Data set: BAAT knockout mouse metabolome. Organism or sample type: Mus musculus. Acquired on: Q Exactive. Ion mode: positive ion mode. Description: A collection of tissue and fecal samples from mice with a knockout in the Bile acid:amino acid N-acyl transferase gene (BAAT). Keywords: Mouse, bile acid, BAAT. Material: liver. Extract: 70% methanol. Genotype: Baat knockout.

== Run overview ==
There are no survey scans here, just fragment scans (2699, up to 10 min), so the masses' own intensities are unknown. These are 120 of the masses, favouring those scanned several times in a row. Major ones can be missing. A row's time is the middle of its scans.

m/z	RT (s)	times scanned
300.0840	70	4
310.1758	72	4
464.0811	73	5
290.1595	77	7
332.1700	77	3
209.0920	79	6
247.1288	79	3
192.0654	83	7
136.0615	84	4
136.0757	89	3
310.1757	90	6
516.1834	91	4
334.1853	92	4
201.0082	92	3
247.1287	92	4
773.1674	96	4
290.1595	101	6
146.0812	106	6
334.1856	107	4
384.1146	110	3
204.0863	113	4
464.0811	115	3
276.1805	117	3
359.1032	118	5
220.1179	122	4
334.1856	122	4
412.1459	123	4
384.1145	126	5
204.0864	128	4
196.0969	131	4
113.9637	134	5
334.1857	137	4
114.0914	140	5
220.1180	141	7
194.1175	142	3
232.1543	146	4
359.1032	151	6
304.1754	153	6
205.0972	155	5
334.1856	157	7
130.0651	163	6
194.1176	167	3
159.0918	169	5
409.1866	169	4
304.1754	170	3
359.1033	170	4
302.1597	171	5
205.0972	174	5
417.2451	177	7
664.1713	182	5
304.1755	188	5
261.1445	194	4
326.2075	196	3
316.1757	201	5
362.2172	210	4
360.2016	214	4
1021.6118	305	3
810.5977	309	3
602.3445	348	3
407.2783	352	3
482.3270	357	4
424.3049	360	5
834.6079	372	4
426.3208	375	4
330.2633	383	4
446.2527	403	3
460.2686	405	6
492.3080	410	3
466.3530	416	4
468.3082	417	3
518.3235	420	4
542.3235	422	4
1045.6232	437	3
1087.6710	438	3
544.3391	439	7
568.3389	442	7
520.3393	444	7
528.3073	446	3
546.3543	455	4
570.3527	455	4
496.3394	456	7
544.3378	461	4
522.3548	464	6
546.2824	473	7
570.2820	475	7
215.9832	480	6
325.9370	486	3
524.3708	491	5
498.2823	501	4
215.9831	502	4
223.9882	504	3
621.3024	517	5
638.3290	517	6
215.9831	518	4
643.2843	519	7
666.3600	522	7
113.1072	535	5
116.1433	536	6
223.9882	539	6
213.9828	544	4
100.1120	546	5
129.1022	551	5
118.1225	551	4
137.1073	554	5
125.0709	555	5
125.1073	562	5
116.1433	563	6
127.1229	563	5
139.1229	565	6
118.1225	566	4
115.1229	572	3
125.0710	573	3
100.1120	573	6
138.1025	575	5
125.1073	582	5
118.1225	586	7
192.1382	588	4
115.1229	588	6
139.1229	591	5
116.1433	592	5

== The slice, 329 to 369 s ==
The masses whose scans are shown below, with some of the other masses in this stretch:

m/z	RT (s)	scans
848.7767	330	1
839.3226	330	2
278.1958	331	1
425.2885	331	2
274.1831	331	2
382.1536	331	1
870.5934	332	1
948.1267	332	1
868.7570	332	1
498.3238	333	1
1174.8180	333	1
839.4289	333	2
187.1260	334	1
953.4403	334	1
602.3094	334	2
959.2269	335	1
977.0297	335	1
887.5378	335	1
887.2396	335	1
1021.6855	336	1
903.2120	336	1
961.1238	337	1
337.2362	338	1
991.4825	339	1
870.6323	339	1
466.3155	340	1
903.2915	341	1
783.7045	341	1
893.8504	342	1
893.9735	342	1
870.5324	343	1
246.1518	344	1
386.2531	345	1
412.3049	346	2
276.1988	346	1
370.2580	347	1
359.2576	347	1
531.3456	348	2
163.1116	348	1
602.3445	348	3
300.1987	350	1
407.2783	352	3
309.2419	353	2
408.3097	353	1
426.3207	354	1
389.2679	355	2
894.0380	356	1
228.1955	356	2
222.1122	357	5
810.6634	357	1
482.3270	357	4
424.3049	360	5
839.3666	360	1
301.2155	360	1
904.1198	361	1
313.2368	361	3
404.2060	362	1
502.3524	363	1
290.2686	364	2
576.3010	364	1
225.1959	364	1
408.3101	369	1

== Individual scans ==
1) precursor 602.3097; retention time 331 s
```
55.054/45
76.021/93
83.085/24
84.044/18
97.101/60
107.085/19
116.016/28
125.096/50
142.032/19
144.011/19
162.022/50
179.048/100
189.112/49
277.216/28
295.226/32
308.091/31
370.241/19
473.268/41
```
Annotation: Ion C28H48N3O9S+, likely [M+H]+ of C28H47N3O9S; structure open. Likely class: Carboxylic acids and derivatives.
Annotated peaks: 55.054 C4H7+; 76.021 C2H6NS+; 83.085 C6H11+; 84.044 C4H6NO+; 97.101 C7H13+; 107.085 C8H11+; 116.016 C4H6NOS+; 125.096 C8H13O+; 142.032 C6H8NOS+; 144.011 C5H6NO2S+; 162.022 C5H8NO3S+; 189.112 C9H17O4+; 277.216 C18H29O2+; 295.226 C18H31O3+; 370.241 C20H36NO3S+; 473.268 C23H41N2O6S+ loss of C5H7NO3

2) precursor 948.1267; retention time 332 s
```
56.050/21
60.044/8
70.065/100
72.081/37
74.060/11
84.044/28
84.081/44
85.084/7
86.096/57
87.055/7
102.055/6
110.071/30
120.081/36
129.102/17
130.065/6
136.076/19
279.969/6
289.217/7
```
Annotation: Small ions: 136.076 C8H10NO+, 130.065 C9H8N+, 129.102 C6H13N2O+, 120.081 C8H10N+, 110.071 C5H8N3+, 102.055 C4H8NO2+, 87.055 C3H7N2O+, 86.096 C5H12N+, 84.081 C5H10N+, 84.044 C4H6NO+, 74.060 C3H8NO+, 72.081 C4H10N+, 70.065 C4H8N+, 60.044 C2H6NO+, 56.050 C3H6N+. Commonly read as 136.076 (tyrosine immonium), 120.081 (phenylalanine immonium), 110.071 (histidine immonium), though other structures fit. Formula: undetermined. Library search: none.

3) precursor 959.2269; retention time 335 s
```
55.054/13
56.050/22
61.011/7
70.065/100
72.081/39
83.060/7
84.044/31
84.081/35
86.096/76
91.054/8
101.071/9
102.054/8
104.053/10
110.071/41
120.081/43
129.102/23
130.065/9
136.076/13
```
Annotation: Small ions: 136.076 C8H10NO+, 130.065 C9H8N+, 129.102 C6H13N2O+, 120.081 C8H10N+, 110.071 C5H8N3+, 102.054 C4H8NO2+, 101.071 C4H9N2O+, 91.054 C7H7+, 86.096 C5H12N+, 84.081 C5H10N+, 84.044 C4H6NO+, 83.060 C4H7N2+, 72.081 C4H10N+, 70.065 C4H8N+, 56.050 C3H6N+, 55.054 C4H7+. Commonly read as 120.081 (phenylalanine immonium), 110.071 (histidine immonium), 86.096 (leucine or isoleucine immonium), though other structures fit. Formula: undetermined. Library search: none.

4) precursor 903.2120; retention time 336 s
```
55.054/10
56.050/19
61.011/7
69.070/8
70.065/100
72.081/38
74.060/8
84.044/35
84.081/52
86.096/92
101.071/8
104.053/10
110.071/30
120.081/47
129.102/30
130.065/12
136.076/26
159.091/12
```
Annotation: Small ions: 159.091 C10H11N2+, 136.076 C8H10NO+, 130.065 C9H8N+, 129.102 C6H13N2O+, 120.081 C8H10N+, 110.071 C5H8N3+, 101.071 C4H9N2O+, 86.096 C5H12N+, 84.081 C5H10N+, 84.044 C4H6NO+, 74.060 C3H8NO+, 72.081 C4H10N+, 70.065 C4H8N+, 69.070 C5H9+, 56.050 C3H6N+, 55.054 C4H7+. Commonly read as 136.076 (tyrosine immonium), 120.081 (phenylalanine immonium), 110.071 (histidine immonium), though other structures fit. Formula: undetermined. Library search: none.

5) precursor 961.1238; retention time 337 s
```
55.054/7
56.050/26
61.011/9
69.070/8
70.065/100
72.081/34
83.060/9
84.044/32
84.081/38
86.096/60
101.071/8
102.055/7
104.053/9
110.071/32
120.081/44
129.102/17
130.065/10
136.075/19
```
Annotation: Small ions: 130.065 C9H8N+, 120.081 C8H10N+, 110.071 C5H8N3+, 102.055 C4H8NO2+, 101.071 C4H9N2O+, 86.096 C5H12N+, 84.081 C5H10N+, 84.044 C4H6NO+, 83.060 C4H7N2+, 72.081 C4H10N+, 70.065 C4H8N+, 69.070 C5H9+, 56.050 C3H6N+, 55.054 C4H7+. Commonly read as 120.081 (phenylalanine immonium), 110.071 (histidine immonium), 86.096 (leucine or isoleucine immonium), though other structures fit. Formula: undetermined. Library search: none.

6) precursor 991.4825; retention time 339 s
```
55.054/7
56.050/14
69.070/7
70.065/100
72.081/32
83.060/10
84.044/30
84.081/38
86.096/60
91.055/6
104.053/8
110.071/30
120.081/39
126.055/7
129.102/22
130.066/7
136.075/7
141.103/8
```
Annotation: Small ions: 141.103 C7H13N2O+, 136.075 C8H10NO+, 129.102 C6H13N2O+, 126.055 C6H8NO2+, 120.081 C8H10N+, 110.071 C5H8N3+, 91.055 C7H7+, 86.096 C5H12N+, 84.081 C5H10N+, 84.044 C4H6NO+, 83.060 C4H7N2+, 72.081 C4H10N+, 70.065 C4H8N+, 69.070 C5H9+, 56.050 C3H6N+, 55.054 C4H7+. Commonly read as 120.081 (phenylalanine immonium), 110.071 (histidine immonium), 86.096 (leucine or isoleucine immonium), though other structures fit. Formula: undetermined. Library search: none.

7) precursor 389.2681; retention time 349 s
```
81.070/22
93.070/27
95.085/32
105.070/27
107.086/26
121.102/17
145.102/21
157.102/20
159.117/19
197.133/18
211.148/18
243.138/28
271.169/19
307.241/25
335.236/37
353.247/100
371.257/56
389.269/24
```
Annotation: Ion formula C24H37O4+; adduct and structure open. Likely class: Steroids and steroid derivatives.
Annotated peaks: 81.070 C6H9+; 93.070 C7H9+; 95.085 C7H11+; 105.070 C8H9+; 107.086 C8H11+; 121.102 C9H13+; 145.102 C11H13+; 157.102 C12H13+; 159.117 C12H15+; 211.148 C16H19+ loss of C8H18O4; 243.138 C16H19O2+ loss of C8H18O2; 271.169 C18H23O2+ loss of C6H14O2; 307.241 C23H31+; 335.236 C24H31O+ loss of 3 H2O; 353.247 C24H33O2+ loss of 2 H2O; 371.257 C24H35O3+ loss of H2O; 389.269 C24H37O4+ precursor

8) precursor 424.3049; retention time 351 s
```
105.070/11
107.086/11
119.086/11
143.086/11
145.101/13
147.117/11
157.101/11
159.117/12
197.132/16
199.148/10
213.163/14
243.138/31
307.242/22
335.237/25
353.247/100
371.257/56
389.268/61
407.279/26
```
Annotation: Ion formula C24H42NO5+; adduct and structure open. Likely class: Steroids and steroid derivatives.
Annotated peaks: 105.070 C8H9+; 107.086 C8H11+; 119.086 C9H11+; 143.086 C11H11+; 145.101 C11H13+; 147.117 C11H15+; 157.101 C12H13+; 159.117 C12H15+; 197.132 C15H17+; 199.148 C15H19+; 213.163 C16H21+; 307.242 C23H31+; 335.237 C24H31O+; 353.247 C24H33O2+; 371.257 C24H35O3+ loss of 2 H2O + NH3; 389.268 C24H37O4+ loss of H2O + NH3; 407.279 C24H39O5+ loss of NH3

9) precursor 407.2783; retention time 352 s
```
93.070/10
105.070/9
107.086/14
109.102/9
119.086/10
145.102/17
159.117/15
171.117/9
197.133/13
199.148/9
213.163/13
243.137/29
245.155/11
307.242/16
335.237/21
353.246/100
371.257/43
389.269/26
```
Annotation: Putatively 3-alpha-7-beta-12-keto (C24H38O5, [M+H]+): C12CCC(C(C)CCC(=O)O)C1(C)C(=O)CC1C2C(O)CC2CC(O)CCC21C. Compound class: Lipids and lipid-like molecules / Steroids and steroid derivatives.
Annotated peaks: 93.070 C7H9+; 105.070 C8H9+; 107.086 C8H11+; 109.102 C8H13+; 119.086 C9H11+; 145.102 C11H13+; 159.117 C12H15+; 171.117 C13H15+; 199.148 C15H19+; 213.163 C16H21+ loss of C8H18O5; 307.242 C23H31+; 335.237 C24H31O+; 353.246 C24H33O2+ loss of 3 H2O; 371.257 C24H35O3+ loss of 2 H2O; 389.269 C24H37O4+ loss of H2O

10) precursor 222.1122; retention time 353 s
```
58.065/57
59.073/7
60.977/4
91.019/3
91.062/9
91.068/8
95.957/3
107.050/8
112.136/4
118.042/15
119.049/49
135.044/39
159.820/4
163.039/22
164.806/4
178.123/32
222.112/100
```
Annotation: Ion formula C12H16NO3+; adduct and structure open.
Annotated peaks: 58.065 C3H8N+ loss of C9H8O3; 107.050 C7H7O+ loss of C5H9NO2; 118.042 C8H6O+•; 119.049 C8H7O+ loss of C4H9NO2; 135.044 C8H7O2+ loss of C4H9NO; 163.039 C9H7O3+ loss of C3H9N; 178.123 C11H16NO+ loss of CO2; 222.112 C12H16NO3+ precursor

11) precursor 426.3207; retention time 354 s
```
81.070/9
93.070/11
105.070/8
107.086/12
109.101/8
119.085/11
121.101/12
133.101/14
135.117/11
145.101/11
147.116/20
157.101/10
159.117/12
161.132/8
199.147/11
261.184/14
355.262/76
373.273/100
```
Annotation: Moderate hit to cholic acid, CC(CCC(=O)O)C1CCC2C3C(O)CC4CC(O)CCC4(C)C3CC(O)C12C; C24H40O5 as [M+NH4]+. The formula is firmer than the structure. Class: Lipids and lipid-like molecules > Steroids and steroid derivatives.
Annotated peaks: 81.070 C6H9+; 93.070 C7H9+; 105.070 C8H9+; 107.086 C8H11+; 109.101 C8H13+; 119.085 C9H11+; 121.101 C9H13+; 133.101 C10H13+; 135.117 C10H15+; 145.101 C11H13+; 147.116 C11H15+; 157.101 C12H13+; 159.117 C12H15+; 161.132 C12H17+; 199.147 C15H19+; 355.262 C24H35O2+; 373.273 C24H37O3+ loss of 2 H2O + NH3

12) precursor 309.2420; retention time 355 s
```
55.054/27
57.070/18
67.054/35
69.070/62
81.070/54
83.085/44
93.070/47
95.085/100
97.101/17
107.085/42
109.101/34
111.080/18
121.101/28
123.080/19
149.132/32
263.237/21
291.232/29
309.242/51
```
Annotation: Ion formula C19H33O3+; adduct and structure open.
Annotated peaks: 55.054 C4H7+; 57.070 C4H9+; 67.054 C5H7+; 69.070 C5H9+; 81.070 C6H9+; 83.085 C6H11+; 93.070 C7H9+; 95.085 C7H11+; 97.101 C7H13+; 107.085 C8H11+; 109.101 C8H13+; 111.080 C7H11O+ loss of C12H22O2; 121.101 C9H13+ loss of C10H20O3; 123.080 C8H11O+ loss of C11H22O2; 149.132 C11H17+ loss of C8H16O3; 263.237 C18H31O+ loss of CH2O2; 291.232 C19H31O2+ loss of H2O; 309.242 C19H33O3+ precursor

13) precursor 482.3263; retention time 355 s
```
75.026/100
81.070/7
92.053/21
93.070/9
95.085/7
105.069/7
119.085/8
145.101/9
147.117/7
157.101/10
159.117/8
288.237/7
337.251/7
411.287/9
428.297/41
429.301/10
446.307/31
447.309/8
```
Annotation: Ion C27H48NO4S+, likely [M+H]+ of C27H47NO4S; structure open. Likely class: Steroids and steroid derivatives.
Annotated peaks: 75.026 C3H7S+; 81.070 C6H9+; 92.053 C3H10NS+; 93.070 C7H9+; 95.085 C7H11+; 105.069 C8H9+; 119.085 C9H11+; 145.101 C11H13+; 147.117 C11H15+; 157.101 C12H13+; 159.117 C12H15+; 428.297 C27H42NOS+ loss of 3 H2O; 446.307 C27H44NO2S+ loss of 2 H2O
Structure candidates for C27H47NO4S [M+H]+, most likely first: CSCCNC(=O)CCC(C)C1CCC2C3C(O)CC4CC(O)CCC4(C)C3CC(O)C12C: 45%; CSCCNC(=O)CCC(C)C1CCC2C3C(O)C(O)C4CC(O)CCC4(C)C3CCC12C: 14%; CSCCNC(=O)CCC(C)C1C(O)CC2C3C(O)CC4CC(O)CCC4(C)C3CCC21C (in silico): 3%; other: 38%

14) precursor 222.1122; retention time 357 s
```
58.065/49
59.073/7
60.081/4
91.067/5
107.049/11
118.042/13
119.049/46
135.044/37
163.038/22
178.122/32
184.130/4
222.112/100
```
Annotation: Ion formula C12H16NO3+; adduct and structure open.
Annotated peaks: 58.065 C3H8N+ loss of C9H8O3; 60.081 C3H10N+ loss of C9H6O3; 107.049 C7H7O+ loss of C5H9NO2; 118.042 C8H6O+•; 119.049 C8H7O+ loss of C4H9NO2; 135.044 C8H7O2+ loss of C4H9NO; 163.038 C9H7O3+ loss of C3H9N; 178.122 C11H16NO+ loss of CO2; 222.112 C12H16NO3+ precursor

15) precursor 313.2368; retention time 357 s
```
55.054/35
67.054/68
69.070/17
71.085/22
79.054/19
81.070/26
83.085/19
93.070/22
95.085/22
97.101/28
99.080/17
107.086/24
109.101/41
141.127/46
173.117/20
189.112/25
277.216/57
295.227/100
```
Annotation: Level 3: related to FA 18:2;O, with +O (+15.9949 Da). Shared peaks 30, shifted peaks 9. Formula C18H32O4, [M+H]+. Suggests an extra oxygen (hydroxylated or oxidized form). The scaffold is a hypothesis.
Annotated peaks: 55.054 C4H7+; 67.054 C5H7+; 69.070 C5H9+; 71.085 C5H11+; 79.054 C6H7+; 81.070 C6H9+; 83.085 C6H11+; 93.070 C7H9+; 95.085 C7H11+; 97.101 C7H13+; 99.080 C6H11O+; 107.086 C8H11+; 109.101 C8H13+; 189.112 C9H17O4+ loss of C9H16; 277.216 C18H29O2+ loss of 2 H2O; 295.227 C18H31O3+ loss of H2O

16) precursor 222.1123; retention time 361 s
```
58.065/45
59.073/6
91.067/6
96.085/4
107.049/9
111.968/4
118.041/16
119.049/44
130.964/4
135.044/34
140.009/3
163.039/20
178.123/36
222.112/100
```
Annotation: Ion formula C12H16NO3+; adduct and structure open.
Annotated peaks: 58.065 C3H8N+ loss of C9H8O3; 107.049 C7H7O+ loss of C5H9NO2; 118.041 C8H6O+•; 119.049 C8H7O+ loss of C4H9NO2; 135.044 C8H7O2+ loss of C4H9NO; 163.039 C9H7O3+ loss of C3H9N; 178.123 C11H16NO+ loss of CO2; 222.112 C12H16NO3+ precursor

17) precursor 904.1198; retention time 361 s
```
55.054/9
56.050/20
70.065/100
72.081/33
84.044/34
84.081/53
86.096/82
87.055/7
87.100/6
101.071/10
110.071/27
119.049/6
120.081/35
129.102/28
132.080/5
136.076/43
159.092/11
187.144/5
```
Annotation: Small ions: 159.092 C10H11N2+, 136.076 C8H10NO+, 132.080 C9H10N+, 129.102 C6H13N2O+, 120.081 C8H10N+, 110.071 C5H8N3+, 101.071 C4H9N2O+, 87.055 C3H7N2O+, 86.096 C5H12N+, 84.081 C5H10N+, 84.044 C4H6NO+, 72.081 C4H10N+, 70.065 C4H8N+, 56.050 C3H6N+, 55.054 C4H7+. Commonly read as 136.076 (tyrosine immonium), 120.081 (phenylalanine immonium), 110.071 (histidine immonium), though other structures fit. Formula: undetermined. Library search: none.

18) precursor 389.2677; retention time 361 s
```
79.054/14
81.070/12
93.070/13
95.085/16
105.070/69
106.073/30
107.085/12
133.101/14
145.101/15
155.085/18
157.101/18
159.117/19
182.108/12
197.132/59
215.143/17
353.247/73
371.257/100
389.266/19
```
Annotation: Elutes with scan 9, and together they fit one molecule, C24H38O5, as [M+H]+ there and [M+H-H2O]+ here. So this ion is probably C24H37O4+.
Annotated peaks: 79.054 C6H7+; 81.070 C6H9+; 93.070 C7H9+; 95.085 C7H11+; 105.070 C8H9+; 107.085 C8H11+; 133.101 C10H13+; 145.101 C11H13+; 155.085 C12H11+; 157.101 C12H13+; 159.117 C12H15+; 197.132 C15H17+ loss of C9H20O4; 353.247 C24H33O2+ loss of 2 H2O; 371.257 C24H35O3+ loss of H2O; 389.266 C24H37O4+ precursor

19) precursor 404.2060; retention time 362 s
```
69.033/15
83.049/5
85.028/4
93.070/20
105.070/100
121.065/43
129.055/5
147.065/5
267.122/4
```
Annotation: Ion C22H30NO6+, likely [M+NH4]+ of C22H26O6; structure open.
Annotated peaks: 69.033 C4H5O+; 83.049 C5H7O+; 85.028 C4H5O2+; 93.070 C7H9+; 105.070 C8H9+; 121.065 C8H9O+; 129.055 C6H9O3+; 147.065 C6H11O4+; 267.122 C14H19O5+ loss of C8H11NO
Structure candidates for C22H26O6 [M+NH4]+, most likely first: Cc1ccc(C2OC3COC(c4ccc(C)cc4)OC3C(C(O)CO)O2)cc1: 47%; Cc1ccc(C2OCC(C(O)C(O)C3COC(c4ccc(C)cc4)O3)O2)cc1: 9%; Cc1ccccc1C1OC2COC(c3ccccc3C)OC2C(C(O)CO)O1: 4%; Cc1ccc(C2OCC(C3OC(c4ccc(C)cc4)OC3C(O)CO)O2)cc1: 3%; other: 37%

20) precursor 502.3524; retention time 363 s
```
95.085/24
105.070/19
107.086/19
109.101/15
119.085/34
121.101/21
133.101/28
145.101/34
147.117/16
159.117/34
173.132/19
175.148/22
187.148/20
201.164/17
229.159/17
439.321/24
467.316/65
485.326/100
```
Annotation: Ion C30H48NO5+, likely [M+NH4]+ of C30H44O5; structure open.
Annotated peaks: 95.085 C7H11+; 105.070 C8H9+; 107.086 C8H11+; 109.101 C8H13+; 119.085 C9H11+; 121.101 C9H13+; 133.101 C10H13+; 145.101 C11H13+; 147.117 C11H15+; 159.117 C12H15+; 173.132 C13H17+; 175.148 C13H19+; 187.148 C14H19+; 201.164 C15H21+; 229.159 C16H21O+; 439.321 C29H43O3+ loss of CH5NO2; 467.316 C30H43O4+ loss of H2O + NH3; 485.326 C30H45O5+ loss of NH3

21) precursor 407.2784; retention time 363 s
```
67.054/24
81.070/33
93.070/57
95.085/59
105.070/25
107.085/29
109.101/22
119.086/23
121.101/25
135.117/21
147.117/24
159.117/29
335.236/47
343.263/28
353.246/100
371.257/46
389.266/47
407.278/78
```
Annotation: Ion C24H39O5+, likely [M+H]+ of C24H38O5; structure open. Likely class: Steroids and steroid derivatives.
Annotated peaks: 67.054 C5H7+; 81.070 C6H9+; 93.070 C7H9+; 95.085 C7H11+; 105.070 C8H9+; 107.085 C8H11+; 109.101 C8H13+; 119.086 C9H11+; 121.101 C9H13+; 135.117 C10H15+; 147.117 C11H15+; 159.117 C12H15+; 335.236 C24H31O+; 343.263 C23H35O2+ loss of CH2O2 + H2O; 353.246 C24H33O2+ loss of 3 H2O; 371.257 C24H35O3+ loss of 2 H2O; 407.278 C24H39O5+ precursor
Structure candidates for C24H38O5 [M+H]+, most likely first: CC(CCC(=O)O)C1CCC2C3C(=O)C(O)C4CC(O)CCC4(C)C3CCC12C: 14%; 3alpha,12beta-Dihydroxy-11-oxo-5beta-cholan-24-oic Acid, CC(CCC(=O)O)C1CCC2C3CCC4CC(O)CCC4(C)C3C(=O)C(O)C12C: 6%; 7-Ketodeoxycholic acid, CC(CCC(=O)O)C1CCC2C3C(=O)CC4CC(O)CCC4(C)C3CC(O)C12C: 4%; CC(CCC(=O)O)C1CCC2C3CCC4CC(O)CCC4(C)C3CC(=O)OC12C: 4%; other: 72%

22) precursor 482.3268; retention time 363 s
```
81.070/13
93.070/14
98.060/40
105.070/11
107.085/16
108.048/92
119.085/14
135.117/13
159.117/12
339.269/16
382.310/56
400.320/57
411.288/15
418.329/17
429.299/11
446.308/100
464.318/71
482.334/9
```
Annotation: Ion C27H48NO4S+, likely [M+H]+ of C27H47NO4S; structure open. Likely class: Steroids and steroid derivatives.
Annotated peaks: 81.070 C6H9+; 93.070 C7H9+; 98.060 C5H8NO+; 105.070 C8H9+; 107.085 C8H11+; 108.048 C3H10NOS+; 119.085 C9H11+; 135.117 C10H15+; 159.117 C12H15+; 339.269 C24H35O+; 382.310 C26H40NO+; 400.320 C26H42NO2+; 446.308 C27H44NO2S+ loss of 2 H2O; 464.318 C27H46NO3S+ loss of H2O; 482.334 C27H48NO4S+ precursor
Structure candidates for C27H47NO4S [M+H]+, most likely first: CC(CCC(=O)NCCS(C)=O)C1CCC2C3C(O)CC4CC(O)CCC4(C)C3CCC12C: 27%; CC(CCC(=O)NCCS(C)=O)C1CCC2C3CCC4CC(O)CCC4(C)C3CC(O)C12C: 11%; CC(CCC(=O)NCCS(C)=O)C1CCC2C3CC(O)C4CC(O)CCC4(C)C3CCC12C (in silico): 6%; other: 56%

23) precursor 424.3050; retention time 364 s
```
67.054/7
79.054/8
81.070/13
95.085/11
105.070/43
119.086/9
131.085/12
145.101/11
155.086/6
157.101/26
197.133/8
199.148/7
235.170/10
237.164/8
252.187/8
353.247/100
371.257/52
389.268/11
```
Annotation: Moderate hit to 3-Dehydrocholic acid, CC(CCC(=O)O)C1CCC2C3C(O)CC4CC(=O)CCC4(C)C3CC(O)C12C; C24H38O5 as [M+NH4]+. The formula is firmer than the structure. Compound class: Lipids and lipid-like molecules / Steroids and steroid derivatives.
Annotated peaks: 67.054 C5H7+; 79.054 C6H7+; 81.070 C6H9+; 95.085 C7H11+; 105.070 C8H9+; 119.086 C9H11+; 131.085 C10H11+; 145.101 C11H13+; 157.101 C12H13+; 199.148 C15H19+; 353.247 C24H33O2+; 371.257 C24H35O3+ loss of 2 H2O + NH3

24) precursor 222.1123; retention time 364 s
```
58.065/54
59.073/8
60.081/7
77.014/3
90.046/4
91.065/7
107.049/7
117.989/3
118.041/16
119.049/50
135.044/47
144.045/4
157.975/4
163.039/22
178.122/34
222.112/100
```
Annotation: Ion formula C12H16NO3+; adduct and structure open.
Annotated peaks: 58.065 C3H8N+ loss of C9H8O3; 60.081 C3H10N+ loss of C9H6O3; 107.049 C7H7O+ loss of C5H9NO2; 118.041 C8H6O+•; 119.049 C8H7O+ loss of C4H9NO2; 135.044 C8H7O2+ loss of C4H9NO; 144.045 C9H6NO+; 163.039 C9H7O3+ loss of C3H9N; 178.122 C11H16NO+ loss of CO2; 222.112 C12H16NO3+ precursor

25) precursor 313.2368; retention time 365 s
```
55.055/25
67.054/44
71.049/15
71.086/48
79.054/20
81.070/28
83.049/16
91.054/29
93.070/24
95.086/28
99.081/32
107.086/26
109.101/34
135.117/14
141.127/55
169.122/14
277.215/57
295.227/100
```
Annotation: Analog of FA 18:3;O; mass difference +18.0106, +H2O. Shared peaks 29, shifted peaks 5. Ion formula C18H33O4+. The link is tentative.
Annotated peaks: 55.055 C4H7+; 67.054 C5H7+; 71.049 C4H7O+; 71.086 C5H11+; 79.054 C6H7+; 81.070 C6H9+; 83.049 C5H7O+; 91.054 C7H7+; 93.070 C7H9+; 95.086 C7H11+; 99.081 C6H11O+; 107.086 C8H11+; 109.101 C8H13+; 135.117 C10H15+ loss of C8H18O4; 141.127 C9H17O+ loss of C9H16O3; 169.122 C10H17O2+ loss of C8H16O2; 277.215 C18H29O2+ loss of 2 H2O; 295.227 C18H31O3+ loss of H2O

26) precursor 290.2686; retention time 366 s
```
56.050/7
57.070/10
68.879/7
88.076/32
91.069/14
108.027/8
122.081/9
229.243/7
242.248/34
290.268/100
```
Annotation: Ion formula C16H36NO3+; adduct and structure open. Likely class: Organonitrogen compounds.
Annotated peaks: 56.050 C3H6N+; 57.070 C4H9+; 88.076 C4H10NO+; 122.081 C4H12NO3+ loss of C12H24; 242.248 C15H32NO+ loss of CH4O2; 290.268 C16H36NO3+ precursor
Structure candidates for C16H35NO3 [M+H]+, most likely first: N,N-bis(2-hydroxyethyl)dodecan-1-amine oxide, CCCCCCCCCCCC[N+]([O-])(CCO)CCO: 52%; other: 48%

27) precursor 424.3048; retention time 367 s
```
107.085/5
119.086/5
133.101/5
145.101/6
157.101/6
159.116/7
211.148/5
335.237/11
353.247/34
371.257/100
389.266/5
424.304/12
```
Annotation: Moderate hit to 3-Dehydrocholic acid, CC(CCC(=O)O)C1CCC2C3C(O)CC4CC(=O)CCC4(C)C3CC(O)C12C; C24H38O5 as [M+NH4]+. The formula is firmer than the structure. (Lipids and lipid-like molecules / Steroids and steroid derivatives).
Annotated peaks: 107.085 C8H11+; 119.086 C9H11+; 133.101 C10H13+; 145.101 C11H13+; 157.101 C12H13+; 159.116 C12H15+; 211.148 C16H19+; 335.237 C24H31O+; 353.247 C24H33O2+; 371.257 C24H35O3+ loss of 2 H2O + NH3; 424.304 C24H42NO5+ precursor

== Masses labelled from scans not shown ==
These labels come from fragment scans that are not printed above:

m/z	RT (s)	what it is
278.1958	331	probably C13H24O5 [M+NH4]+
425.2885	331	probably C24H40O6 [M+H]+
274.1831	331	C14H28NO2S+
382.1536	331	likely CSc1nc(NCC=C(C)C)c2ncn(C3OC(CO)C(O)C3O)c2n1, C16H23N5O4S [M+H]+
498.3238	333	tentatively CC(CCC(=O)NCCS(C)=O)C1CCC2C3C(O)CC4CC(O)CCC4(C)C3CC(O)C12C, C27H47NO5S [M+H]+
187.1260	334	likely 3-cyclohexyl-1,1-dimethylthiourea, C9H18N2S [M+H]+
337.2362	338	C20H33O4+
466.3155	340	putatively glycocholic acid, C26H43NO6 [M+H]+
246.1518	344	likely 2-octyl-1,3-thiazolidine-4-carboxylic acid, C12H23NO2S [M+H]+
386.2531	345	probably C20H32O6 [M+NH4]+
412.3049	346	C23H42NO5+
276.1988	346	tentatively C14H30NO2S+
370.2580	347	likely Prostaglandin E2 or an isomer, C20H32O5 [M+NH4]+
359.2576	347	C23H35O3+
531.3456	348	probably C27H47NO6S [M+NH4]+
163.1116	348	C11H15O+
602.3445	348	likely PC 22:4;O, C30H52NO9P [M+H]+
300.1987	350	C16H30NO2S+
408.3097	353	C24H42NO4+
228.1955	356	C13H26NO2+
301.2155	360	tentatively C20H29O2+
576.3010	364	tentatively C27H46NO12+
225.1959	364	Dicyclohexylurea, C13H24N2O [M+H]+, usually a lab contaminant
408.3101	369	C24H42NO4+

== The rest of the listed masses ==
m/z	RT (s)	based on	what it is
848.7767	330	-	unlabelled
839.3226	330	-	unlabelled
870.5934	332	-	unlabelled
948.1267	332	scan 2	unlabelled
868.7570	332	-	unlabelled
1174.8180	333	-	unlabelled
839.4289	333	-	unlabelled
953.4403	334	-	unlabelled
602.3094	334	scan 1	probably C28H47N3O9S [M+H]+
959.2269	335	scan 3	unlabelled
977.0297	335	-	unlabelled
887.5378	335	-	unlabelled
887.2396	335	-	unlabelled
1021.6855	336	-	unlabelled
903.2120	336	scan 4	unlabelled
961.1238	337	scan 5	unlabelled
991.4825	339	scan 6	unlabelled
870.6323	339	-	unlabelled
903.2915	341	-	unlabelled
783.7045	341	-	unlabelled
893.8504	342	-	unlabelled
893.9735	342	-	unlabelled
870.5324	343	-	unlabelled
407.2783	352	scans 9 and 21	putatively 3-alpha-7-beta-12-keto, C24H38O5 [M+H]+
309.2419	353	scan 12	C19H33O3+
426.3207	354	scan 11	tentatively cholic acid or an isomer, C24H40O5 [M+NH4]+
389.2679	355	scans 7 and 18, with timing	probably [M+H-H2O]+ of the molecule that gives 407.2783 (putatively 3-alpha-7-beta-12-keto)
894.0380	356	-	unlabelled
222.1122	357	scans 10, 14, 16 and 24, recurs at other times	C12H16NO3+ (perhaps background, or a peak's tail)
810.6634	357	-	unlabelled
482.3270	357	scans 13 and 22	probably C27H47NO4S [M+H]+
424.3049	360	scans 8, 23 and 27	tentatively 3-Dehydrocholic acid or an isomer, C24H38O5 [M+NH4]+
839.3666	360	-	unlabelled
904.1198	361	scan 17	unlabelled
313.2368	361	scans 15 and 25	probably C18H32O4 [M+H]+
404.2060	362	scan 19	probably C22H26O6 [M+NH4]+
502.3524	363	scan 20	probably C30H44O5 [M+NH4]+
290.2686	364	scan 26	C16H36NO3+

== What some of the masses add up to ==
- At 352 s, 2 masses probably come from one molecule, putatively 3-alpha-7-beta-12-keto (C24H38O5): 407.2783 [M+H]+ and 389.2679 [M+H-H2O]+.